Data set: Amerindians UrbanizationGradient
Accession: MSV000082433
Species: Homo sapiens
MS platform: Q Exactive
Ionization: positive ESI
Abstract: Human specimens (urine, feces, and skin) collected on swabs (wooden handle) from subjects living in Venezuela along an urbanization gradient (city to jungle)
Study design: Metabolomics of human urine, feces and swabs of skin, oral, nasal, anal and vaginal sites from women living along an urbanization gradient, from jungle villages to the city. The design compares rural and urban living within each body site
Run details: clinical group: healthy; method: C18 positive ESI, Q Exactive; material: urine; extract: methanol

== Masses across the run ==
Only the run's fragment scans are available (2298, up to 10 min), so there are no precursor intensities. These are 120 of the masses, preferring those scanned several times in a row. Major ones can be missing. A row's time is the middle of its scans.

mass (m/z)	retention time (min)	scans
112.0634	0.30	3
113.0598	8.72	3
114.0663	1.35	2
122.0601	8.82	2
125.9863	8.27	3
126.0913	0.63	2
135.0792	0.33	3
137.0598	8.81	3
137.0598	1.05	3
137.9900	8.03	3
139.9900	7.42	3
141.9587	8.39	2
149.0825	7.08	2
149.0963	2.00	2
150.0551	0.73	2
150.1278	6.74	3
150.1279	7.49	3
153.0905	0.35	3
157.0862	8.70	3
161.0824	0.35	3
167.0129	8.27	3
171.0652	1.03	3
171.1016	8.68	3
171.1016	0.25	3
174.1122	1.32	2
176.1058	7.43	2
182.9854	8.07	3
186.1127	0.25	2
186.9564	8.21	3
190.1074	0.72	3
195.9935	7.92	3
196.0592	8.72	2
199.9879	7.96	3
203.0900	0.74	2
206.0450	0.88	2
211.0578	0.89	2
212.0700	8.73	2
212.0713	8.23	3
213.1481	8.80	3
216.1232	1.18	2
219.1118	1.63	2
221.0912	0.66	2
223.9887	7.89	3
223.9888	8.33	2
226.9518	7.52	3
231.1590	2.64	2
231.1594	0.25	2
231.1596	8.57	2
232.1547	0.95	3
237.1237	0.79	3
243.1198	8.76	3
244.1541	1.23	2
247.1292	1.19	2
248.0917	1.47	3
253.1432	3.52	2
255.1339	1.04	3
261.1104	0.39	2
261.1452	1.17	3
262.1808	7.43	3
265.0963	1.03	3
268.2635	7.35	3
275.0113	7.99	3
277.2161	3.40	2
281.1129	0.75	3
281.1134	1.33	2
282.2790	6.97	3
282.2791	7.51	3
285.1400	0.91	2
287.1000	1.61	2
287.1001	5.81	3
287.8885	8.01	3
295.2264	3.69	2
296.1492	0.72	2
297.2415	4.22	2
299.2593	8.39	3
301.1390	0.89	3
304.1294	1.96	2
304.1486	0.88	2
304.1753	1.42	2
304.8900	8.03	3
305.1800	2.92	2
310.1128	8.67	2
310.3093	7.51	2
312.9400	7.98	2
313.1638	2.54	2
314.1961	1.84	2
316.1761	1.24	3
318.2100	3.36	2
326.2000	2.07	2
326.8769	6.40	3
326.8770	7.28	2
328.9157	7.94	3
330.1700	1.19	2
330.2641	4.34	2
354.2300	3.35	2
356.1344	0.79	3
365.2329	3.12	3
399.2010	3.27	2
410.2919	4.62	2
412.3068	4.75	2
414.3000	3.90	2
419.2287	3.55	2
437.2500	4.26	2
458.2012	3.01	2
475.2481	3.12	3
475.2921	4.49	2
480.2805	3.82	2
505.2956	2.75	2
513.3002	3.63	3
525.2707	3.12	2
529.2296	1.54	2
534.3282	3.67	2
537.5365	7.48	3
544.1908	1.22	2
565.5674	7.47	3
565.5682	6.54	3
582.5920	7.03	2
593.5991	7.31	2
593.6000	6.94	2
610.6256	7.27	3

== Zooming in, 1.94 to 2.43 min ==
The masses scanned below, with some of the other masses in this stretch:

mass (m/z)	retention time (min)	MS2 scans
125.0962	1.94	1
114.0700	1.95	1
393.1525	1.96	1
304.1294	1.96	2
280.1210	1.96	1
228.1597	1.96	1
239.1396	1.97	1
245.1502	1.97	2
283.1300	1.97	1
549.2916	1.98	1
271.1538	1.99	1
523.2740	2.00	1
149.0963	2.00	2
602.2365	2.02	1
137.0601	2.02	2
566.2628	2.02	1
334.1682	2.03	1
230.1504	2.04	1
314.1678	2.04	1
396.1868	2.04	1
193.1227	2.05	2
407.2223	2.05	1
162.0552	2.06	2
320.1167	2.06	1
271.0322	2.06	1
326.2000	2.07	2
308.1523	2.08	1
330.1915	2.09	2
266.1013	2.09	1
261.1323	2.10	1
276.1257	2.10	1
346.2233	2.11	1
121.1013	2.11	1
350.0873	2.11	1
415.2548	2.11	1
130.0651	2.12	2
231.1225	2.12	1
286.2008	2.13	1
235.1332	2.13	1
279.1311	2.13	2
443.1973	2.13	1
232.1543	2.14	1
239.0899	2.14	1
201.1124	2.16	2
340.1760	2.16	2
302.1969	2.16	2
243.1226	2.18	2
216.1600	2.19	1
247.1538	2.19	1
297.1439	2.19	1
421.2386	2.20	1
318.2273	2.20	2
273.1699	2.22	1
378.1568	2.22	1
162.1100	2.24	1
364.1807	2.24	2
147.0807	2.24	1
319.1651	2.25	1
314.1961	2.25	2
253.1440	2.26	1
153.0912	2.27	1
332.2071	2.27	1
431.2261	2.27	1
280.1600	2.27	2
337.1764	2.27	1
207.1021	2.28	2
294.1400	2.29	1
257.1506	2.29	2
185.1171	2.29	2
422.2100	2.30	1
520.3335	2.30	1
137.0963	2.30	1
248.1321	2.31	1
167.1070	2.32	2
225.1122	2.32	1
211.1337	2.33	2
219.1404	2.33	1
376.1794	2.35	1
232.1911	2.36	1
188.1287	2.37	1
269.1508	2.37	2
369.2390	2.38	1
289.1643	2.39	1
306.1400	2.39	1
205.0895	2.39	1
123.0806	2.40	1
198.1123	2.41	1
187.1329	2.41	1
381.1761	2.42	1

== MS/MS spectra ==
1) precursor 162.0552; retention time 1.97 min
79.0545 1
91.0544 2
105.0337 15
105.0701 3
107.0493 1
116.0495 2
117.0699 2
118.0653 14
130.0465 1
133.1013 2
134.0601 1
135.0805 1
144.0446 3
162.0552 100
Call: Assigned product ions: 144.0446 C9H6NO+, 134.0601 C8H8NO+, 118.0653 C8H8N+, 116.0495 C8H6N+, 105.0337 C7H5O+, 91.0544 C7H7+. The ion is C9H8NO2+.
Possible structures (probability): 2-phenyloxazol-5(4H)-one, O=C1CN=C(c2ccccc2)O1 as [M+H]+, p=0.14 | Hippuric acid, O=C(O)CNC(=O)c1ccccc1 as [M+H-H2O]+, p=0.05 | not listed, p=0.81

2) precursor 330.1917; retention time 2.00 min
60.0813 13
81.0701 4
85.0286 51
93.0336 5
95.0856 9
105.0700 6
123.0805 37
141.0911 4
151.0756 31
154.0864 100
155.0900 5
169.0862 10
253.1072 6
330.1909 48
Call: Fragments: 154.0864 C8H12NO2+, 85.0286 C4H5O2+. CAR 9:2;O2, C16H27NO6, [M+H]+; acylcarnitine by its class-specific fragments. Only the carbons, unsaturation and extra oxygens of the chain are known.

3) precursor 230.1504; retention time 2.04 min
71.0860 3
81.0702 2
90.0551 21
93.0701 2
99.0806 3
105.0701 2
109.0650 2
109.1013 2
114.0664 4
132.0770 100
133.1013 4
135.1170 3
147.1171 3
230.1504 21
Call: Peaks explained: 132.0770 C4H10N3O2+, 90.0551 C3H8NO2+. C10H20N3O3+; most likely C10H19N3O3 as [M+H]+. No structure assigned.

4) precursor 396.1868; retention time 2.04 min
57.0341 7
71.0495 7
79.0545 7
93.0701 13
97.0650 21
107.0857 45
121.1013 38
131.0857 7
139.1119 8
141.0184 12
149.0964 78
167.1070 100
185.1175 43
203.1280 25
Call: Peaks explained: 167.1070 C10H15O2+, 149.0964 C10H13O+, 107.0857 C8H11+. C16H30NO10+; most likely C16H26O10 as [M+NH4]+. No structure assigned.

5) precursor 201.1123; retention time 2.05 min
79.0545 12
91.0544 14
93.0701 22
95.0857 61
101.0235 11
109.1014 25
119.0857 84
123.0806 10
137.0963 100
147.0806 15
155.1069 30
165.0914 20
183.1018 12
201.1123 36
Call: Fragments: 137.0963 C9H13O+, 119.0857 C9H11+, 95.0857 C7H11+. The ion is C10H17O4+.

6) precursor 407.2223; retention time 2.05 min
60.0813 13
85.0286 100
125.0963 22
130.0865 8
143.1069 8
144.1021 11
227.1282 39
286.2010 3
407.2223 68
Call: Assigned ions: 227.1282 C12H19O4+, 125.0963 C8H13O+, 85.0286 C4H5O2+, 60.0813 C3H10N+. C18H35N2O6S+; most likely C18H34N2O6S as [M+H]+. No structure assigned.
Possible structures for C18H34N2O6S [M+H]+ (probability): CCCCCC(CC(=O)OC(CC(=O)[O-])C[N+](C)(C)C)SCC(N)C(=O)O (in silico), p=0.19 | not listed, p=0.81

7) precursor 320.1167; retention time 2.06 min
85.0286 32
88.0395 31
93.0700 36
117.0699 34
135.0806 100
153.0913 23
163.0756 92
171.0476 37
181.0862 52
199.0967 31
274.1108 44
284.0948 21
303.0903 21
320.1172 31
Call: Peaks explained: 163.0756 C10H11O2+, 135.0806 C9H11O+. C13H22NO6S+; most likely C13H21NO6S as [M+H]+. No structure assigned. Likely class: Carboxylic acids and derivatives.

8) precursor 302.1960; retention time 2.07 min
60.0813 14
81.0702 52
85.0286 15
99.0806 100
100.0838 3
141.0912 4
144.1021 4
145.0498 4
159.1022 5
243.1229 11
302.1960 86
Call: Peaks explained: 243.1229 C12H19O5+, 159.1022 C8H15O3+, 99.0806 C6H11O+, 85.0286 C4H5O2+, 81.0702 C6H9+, 60.0813 C3H10N+. C15H28NO5+; most likely C15H27NO5 as [M+H]+. No structure assigned.
Possible structures for C15H27NO5 [M+H]+ (probability): CC1CCCC(CC(=O)OC(CC(=O)[O-])C[N+](C)(C)C)O1 (in silico), p=0.12 | CCC1CCC(CC(=O)OC(CC(=O)[O-])C[N+](C)(C)C)O1 (in silico), p=0.03 | not listed, p=0.85

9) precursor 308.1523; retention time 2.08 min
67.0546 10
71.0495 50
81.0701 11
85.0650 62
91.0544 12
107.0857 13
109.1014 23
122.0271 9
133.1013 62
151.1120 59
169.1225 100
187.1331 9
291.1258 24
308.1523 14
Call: Fragment formulas: 291.1258 C13H23O5S+, 169.1225 C10H17O2+, 151.1120 C10H15O+, 133.1013 C10H13+, 85.0650 C5H9O+, 71.0495 C4H7O+. The ion is C13H26NO5S+. Likely class: Carboxylic acids and derivatives.

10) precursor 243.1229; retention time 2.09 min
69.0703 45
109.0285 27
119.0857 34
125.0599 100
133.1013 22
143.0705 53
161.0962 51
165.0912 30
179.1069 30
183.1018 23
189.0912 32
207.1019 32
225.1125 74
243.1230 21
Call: Peaks explained: 225.1125 C12H17O4+, 143.0705 C7H11O3+, 125.0599 C7H9O2+. The ion is C12H19O5+.

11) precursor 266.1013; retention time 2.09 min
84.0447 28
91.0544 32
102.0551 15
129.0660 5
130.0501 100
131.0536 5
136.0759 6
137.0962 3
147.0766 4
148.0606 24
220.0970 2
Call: Marker ions: 91.0544 benzyl/tropylium. N-Phenylacetylglutamic acid, C13H15NO5, [M+H]+, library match (level 2). SMILES O=C(O)CCC(NC(=O)Cc1ccccc1)C(=O)O

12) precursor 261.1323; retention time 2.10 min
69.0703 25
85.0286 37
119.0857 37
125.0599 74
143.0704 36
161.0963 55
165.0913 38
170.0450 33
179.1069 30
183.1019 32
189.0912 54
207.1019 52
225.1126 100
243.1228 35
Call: Fragments: 225.1126 C12H17O4+, 161.0963 C11H13O+, 125.0599 C7H9O2+. C12H21O6+; most likely C12H20O6 as [M+H]+. No structure assigned.

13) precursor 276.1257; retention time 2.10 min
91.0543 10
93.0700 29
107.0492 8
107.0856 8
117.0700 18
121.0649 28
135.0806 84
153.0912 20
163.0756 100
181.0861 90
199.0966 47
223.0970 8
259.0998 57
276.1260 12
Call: C12H22NO4S+; most likely C12H18O4S as [M+NH4]+. No structure assigned.

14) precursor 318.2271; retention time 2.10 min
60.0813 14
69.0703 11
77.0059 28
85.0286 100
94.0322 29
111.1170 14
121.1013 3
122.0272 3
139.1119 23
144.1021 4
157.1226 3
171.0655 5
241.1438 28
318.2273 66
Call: acylcarnitine; CAR 9:0;O; C16H31NO5; [M+H]+.

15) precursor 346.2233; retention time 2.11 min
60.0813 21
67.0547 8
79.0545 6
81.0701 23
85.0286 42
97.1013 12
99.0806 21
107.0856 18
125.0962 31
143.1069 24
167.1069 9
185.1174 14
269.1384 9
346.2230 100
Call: Assigned ions: 143.1069 C8H15O2+, 125.0962 C8H13O+, 85.0286 C4H5O2+, 81.0701 C6H9+. Lipid: CAR 10:1;O2 (C17H31NO6, [M+H]+).

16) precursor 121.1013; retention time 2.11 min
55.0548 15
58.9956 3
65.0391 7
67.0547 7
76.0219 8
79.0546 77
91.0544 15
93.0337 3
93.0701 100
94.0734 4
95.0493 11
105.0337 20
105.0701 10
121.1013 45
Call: Assigned product ions: 93.0701 C7H9+, 79.0546 C6H7+. The ion is C9H13+.

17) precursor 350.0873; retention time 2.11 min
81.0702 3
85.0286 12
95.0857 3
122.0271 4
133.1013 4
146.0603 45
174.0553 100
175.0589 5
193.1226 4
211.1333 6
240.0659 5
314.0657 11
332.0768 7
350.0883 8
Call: C16H16NO8+; most likely C16H15NO8 as [M+H]+. No structure assigned.

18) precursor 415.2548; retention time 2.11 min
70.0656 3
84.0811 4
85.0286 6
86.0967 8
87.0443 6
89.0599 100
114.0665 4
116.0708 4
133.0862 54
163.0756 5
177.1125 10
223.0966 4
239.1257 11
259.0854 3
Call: Fragments: 177.1125 C8H17O4+, 133.0862 C6H13O3+, 89.0599 C4H9O2+, 85.0286 C4H5O2+. Best structure, with high confidence: Nonaethylene glycol, OCCOCCOCCOCCOCCOCCOCCOCCOCCO (C18H38O10, [M+H]+).
Possible structures for C18H38O10 [M+H]+ (probability): Nonaethylene glycol, OCCOCCOCCOCCOCCOCCOCCOCCOCCO, p=0.91 | not listed, p=0.09

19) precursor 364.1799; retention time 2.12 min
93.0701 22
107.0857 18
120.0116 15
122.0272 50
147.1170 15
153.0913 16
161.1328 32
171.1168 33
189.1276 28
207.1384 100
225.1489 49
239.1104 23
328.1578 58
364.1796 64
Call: Assigned ions: 328.1578 C16H26NO4S+, 225.1489 C13H21O3+, 207.1384 C13H19O2+, 122.0272 C3H8NO2S+. C16H30NO6S+; most likely C16H29NO6S as [M+H]+. No structure assigned.

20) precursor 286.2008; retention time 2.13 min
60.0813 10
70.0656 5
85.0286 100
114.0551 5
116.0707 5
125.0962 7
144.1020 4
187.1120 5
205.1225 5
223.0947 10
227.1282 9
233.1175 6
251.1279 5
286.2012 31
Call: Fragments: 227.1282 C12H19O4+, 125.0962 C8H13O+, 116.0707 C5H10NO2+, 114.0551 C5H8NO2+, 85.0286 C4H5O2+, 60.0813 C3H10N+. Level 3: CAR 8:1 | C15H27NO4 | [M+H]+. Double-bond position and branching are not determined.

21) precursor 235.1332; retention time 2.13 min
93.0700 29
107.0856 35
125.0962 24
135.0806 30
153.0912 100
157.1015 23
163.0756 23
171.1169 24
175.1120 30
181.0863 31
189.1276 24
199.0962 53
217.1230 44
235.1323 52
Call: Assigned ions: 217.1230 C14H17O2+, 181.0863 C10H13O3+, 153.0912 C9H13O2+, 107.0856 C8H11+. The ion is C14H19O3+.

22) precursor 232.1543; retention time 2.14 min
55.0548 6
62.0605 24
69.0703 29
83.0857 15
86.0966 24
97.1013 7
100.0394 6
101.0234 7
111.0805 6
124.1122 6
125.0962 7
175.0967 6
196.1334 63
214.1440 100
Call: Peaks explained: 214.1440 C11H20NO3+, 196.1334 C11H18NO2+. The ion is C11H22NO4+.

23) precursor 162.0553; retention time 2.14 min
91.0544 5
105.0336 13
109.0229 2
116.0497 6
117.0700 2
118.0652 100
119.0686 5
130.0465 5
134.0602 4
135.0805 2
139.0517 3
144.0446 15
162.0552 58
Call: Neutral losses: H2O (water) to 144.0446, CO (carbon monoxide) to 134.0602, CO2 (carbon dioxide) to 118.0652. Indole-3-carboxylic acid, C9H7NO2, [M+H]+, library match (level 2). SMILES c12ccccc1[nH]cc2C(=O)O

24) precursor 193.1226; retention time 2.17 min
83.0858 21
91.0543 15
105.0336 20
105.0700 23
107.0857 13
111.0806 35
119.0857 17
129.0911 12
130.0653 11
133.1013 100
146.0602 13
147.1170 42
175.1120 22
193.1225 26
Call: The ion is C12H17O2+.

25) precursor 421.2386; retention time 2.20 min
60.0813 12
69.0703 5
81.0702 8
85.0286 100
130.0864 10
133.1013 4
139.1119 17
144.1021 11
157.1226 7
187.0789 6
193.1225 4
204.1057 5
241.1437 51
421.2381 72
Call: Fragments with one fitting formula: 157.1226 C9H17O2+, 85.0286 C4H5O2+, 81.0702 C6H9+, 69.0703 C5H9+, 60.0813 C3H10N+. Often a marker: 85.0286 (the acylcarnitine marker); isomers are possible.

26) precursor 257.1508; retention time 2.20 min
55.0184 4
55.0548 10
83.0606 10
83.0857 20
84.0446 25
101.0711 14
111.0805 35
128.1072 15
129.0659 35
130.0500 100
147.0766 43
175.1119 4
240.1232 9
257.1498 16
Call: The ion is C12H21N2O4+.

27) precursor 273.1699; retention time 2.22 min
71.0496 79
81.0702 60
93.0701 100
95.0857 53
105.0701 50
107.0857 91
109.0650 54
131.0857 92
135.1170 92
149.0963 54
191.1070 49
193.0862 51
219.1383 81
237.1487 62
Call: Neutral losses: 2 H2O to 237.1487, 3 H2O to 219.1383. Fragments with one fitting formula: 135.1170 C10H15+, 107.0857 C8H11+, 93.0701 C7H9+, 81.0702 C6H9+, 71.0496 C4H7O+.

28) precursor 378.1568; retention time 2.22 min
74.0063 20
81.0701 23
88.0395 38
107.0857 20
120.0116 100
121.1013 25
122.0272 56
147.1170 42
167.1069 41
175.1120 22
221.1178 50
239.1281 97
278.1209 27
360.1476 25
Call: Tentative formulas, best first: C16H28NO7S+, score 0.47. Neutral losses: H2O to 360.1476. Fragments with one fitting formula: 147.1170 C11H15+, 121.1013 C9H13+, 107.0857 C8H11+, 88.0395 C3H6NO2+, 81.0701 C6H9+.

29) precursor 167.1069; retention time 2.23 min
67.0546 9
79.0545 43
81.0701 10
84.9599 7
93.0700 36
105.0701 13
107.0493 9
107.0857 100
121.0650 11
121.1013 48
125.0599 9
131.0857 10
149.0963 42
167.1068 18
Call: Fragments: 149.0963 C10H13O+, 121.1013 C9H13+, 107.0857 C8H11+, 105.0701 C8H9+, 93.0700 C7H9+, 79.0545 C6H7+. The ion is C10H15O2+. May be an in-source fragment.

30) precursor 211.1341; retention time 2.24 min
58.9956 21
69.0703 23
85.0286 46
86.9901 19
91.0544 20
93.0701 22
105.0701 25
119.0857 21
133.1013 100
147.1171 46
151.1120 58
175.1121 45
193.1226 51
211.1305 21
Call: Assigned product ions: 193.1226 C12H17O2+, 151.1120 C10H15O+, 147.1171 C11H15+, 133.1013 C10H13+. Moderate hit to Jasmonic acid, C(C=CCC)C1C(=O)CCC1CC(=O)O; C12H18O3 as [M+H]+. The formula is firmer than the structure.

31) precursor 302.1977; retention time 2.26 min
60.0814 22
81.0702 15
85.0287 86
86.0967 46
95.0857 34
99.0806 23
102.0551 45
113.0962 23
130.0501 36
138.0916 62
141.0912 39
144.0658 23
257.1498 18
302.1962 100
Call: acylcarnitine; CAR 8:1;O; C15H27NO5; [M+H]+.

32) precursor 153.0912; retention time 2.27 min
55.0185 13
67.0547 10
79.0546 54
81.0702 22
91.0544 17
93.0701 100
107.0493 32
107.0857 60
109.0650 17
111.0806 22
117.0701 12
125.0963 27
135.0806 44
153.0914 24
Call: The ion is C9H13O2+.

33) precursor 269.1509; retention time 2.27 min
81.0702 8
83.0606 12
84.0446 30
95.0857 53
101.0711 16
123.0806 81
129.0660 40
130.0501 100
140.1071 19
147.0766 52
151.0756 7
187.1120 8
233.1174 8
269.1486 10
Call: Fragment formulas: 130.0501 C5H8NO3+, 123.0806 C8H11O+. C13H21N2O4+; most likely C13H20N2O4 as [M+H]+. No structure assigned.

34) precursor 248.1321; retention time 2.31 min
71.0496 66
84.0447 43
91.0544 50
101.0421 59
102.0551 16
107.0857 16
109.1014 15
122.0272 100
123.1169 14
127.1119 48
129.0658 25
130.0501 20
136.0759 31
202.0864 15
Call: Assigned ions: 122.0272 C3H8NO2S+, 101.0421 C5H9S+, 71.0496 C4H7O+. C11H22NO3S+; most likely C11H21NO3S as [M+H]+. No structure assigned.

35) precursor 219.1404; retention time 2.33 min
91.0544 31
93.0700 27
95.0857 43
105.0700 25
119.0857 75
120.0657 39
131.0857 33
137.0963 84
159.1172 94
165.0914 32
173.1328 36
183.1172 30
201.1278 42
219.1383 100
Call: Not annotated.

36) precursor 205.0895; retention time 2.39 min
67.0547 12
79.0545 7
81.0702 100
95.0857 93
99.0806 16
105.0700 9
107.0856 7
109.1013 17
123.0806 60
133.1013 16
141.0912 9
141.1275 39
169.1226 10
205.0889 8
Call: Fragments: 123.0806 C8H11O+, 95.0857 C7H11+, 81.0702 C6H9+. Best ion formula, uncertain: C9H17O3S+.

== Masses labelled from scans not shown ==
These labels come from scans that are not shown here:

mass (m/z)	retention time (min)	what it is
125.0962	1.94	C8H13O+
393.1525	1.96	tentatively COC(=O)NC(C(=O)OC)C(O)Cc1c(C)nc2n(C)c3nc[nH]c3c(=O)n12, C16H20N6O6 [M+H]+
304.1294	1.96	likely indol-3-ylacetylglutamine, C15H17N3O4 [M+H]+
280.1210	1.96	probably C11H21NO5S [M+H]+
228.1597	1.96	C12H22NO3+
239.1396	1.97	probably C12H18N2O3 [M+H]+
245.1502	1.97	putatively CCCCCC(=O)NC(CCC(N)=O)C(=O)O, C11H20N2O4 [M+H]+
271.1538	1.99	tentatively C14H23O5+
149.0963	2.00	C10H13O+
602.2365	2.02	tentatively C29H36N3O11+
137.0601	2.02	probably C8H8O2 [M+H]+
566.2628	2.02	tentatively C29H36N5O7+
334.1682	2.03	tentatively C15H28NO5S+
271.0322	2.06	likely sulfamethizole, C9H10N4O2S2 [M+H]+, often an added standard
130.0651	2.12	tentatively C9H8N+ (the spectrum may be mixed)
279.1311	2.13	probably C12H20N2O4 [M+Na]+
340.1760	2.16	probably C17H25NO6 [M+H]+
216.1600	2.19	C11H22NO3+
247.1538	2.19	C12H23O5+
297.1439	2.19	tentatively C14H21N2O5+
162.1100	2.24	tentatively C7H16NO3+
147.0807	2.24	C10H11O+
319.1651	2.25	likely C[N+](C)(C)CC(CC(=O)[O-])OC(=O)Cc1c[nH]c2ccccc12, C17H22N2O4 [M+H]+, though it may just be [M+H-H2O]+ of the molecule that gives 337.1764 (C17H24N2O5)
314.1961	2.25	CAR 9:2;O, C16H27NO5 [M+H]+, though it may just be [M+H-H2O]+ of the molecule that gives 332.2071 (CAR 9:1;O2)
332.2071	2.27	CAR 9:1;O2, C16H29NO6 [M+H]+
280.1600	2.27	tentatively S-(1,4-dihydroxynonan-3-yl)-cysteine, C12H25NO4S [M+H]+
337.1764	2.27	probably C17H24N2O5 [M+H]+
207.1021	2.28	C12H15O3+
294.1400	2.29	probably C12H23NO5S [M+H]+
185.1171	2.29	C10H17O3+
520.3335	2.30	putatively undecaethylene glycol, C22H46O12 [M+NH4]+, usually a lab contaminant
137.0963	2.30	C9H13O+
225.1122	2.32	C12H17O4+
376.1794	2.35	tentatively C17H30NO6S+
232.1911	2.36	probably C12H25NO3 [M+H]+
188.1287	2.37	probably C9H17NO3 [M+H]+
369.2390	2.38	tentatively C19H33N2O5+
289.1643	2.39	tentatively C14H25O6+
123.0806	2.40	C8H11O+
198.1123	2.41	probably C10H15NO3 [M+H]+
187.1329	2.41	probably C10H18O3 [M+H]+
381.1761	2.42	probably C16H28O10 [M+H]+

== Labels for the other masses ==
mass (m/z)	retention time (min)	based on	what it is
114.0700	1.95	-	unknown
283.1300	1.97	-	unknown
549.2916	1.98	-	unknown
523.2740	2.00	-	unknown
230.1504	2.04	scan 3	probably C10H19N3O3 [M+H]+
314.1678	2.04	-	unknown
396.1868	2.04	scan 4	probably C16H26O10 [M+NH4]+
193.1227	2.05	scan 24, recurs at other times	C12H17O2+ (perhaps background, or a peak's tail)
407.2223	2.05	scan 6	probably C18H34N2O6S [M+H]+
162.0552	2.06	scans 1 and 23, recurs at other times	putatively Indole-3-carboxylic acid, C9H7NO2 [M+H]+ (perhaps background, or a peak's tail)
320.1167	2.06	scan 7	probably C13H21NO6S [M+H]+
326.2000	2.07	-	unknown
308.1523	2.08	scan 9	C13H26NO5S+
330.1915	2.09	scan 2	CAR 9:2;O2, C16H27NO6 [M+H]+
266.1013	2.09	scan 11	putatively N-Phenylacetylglutamic acid, C13H15NO5 [M+H]+
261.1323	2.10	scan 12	probably C12H20O6 [M+H]+
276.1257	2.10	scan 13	probably C12H18O4S [M+NH4]+
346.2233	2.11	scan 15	CAR 10:1;O2, C17H31NO6 [M+H]+
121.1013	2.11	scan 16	C9H13+
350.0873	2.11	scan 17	probably C16H15NO8 [M+H]+
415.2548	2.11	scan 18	Nonaethylene glycol, C18H38O10 [M+H]+, usually a lab contaminant
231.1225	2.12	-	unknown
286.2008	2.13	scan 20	CAR 8:1, C15H27NO4 [M+H]+
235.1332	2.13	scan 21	C14H19O3+
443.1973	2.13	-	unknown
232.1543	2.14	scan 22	C11H22NO4+
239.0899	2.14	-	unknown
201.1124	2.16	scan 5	C10H17O4+
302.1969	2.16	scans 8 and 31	CAR 8:1;O, C15H27NO5 [M+H]+
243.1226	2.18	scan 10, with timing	probably [M+H-H2O]+ of the molecule that gives 261.1323 (C12H20O6)
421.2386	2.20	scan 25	unknown
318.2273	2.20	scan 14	CAR 9:0;O, C16H31NO5 [M+H]+
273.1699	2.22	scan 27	unknown
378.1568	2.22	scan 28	unknown
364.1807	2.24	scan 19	probably C16H29NO6S [M+H]+
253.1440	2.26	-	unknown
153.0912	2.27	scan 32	C9H13O2+
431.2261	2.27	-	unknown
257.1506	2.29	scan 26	C12H21N2O4+
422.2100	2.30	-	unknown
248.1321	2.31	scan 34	probably C11H21NO3S [M+H]+
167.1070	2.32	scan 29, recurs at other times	C10H15O2+ (perhaps background, or a peak's tail)
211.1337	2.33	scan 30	tentatively Jasmonic acid or an isomer, C12H18O3 [M+H]+
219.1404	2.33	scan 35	unknown
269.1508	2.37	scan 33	probably C13H20N2O4 [M+H]+
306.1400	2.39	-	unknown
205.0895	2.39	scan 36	tentatively C9H17O3S+

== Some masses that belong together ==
- At 2.10 min, 2 masses probably come from one molecule, C12H20O6: 261.1323 [M+H]+ and 243.1226 [M+H-H2O]+.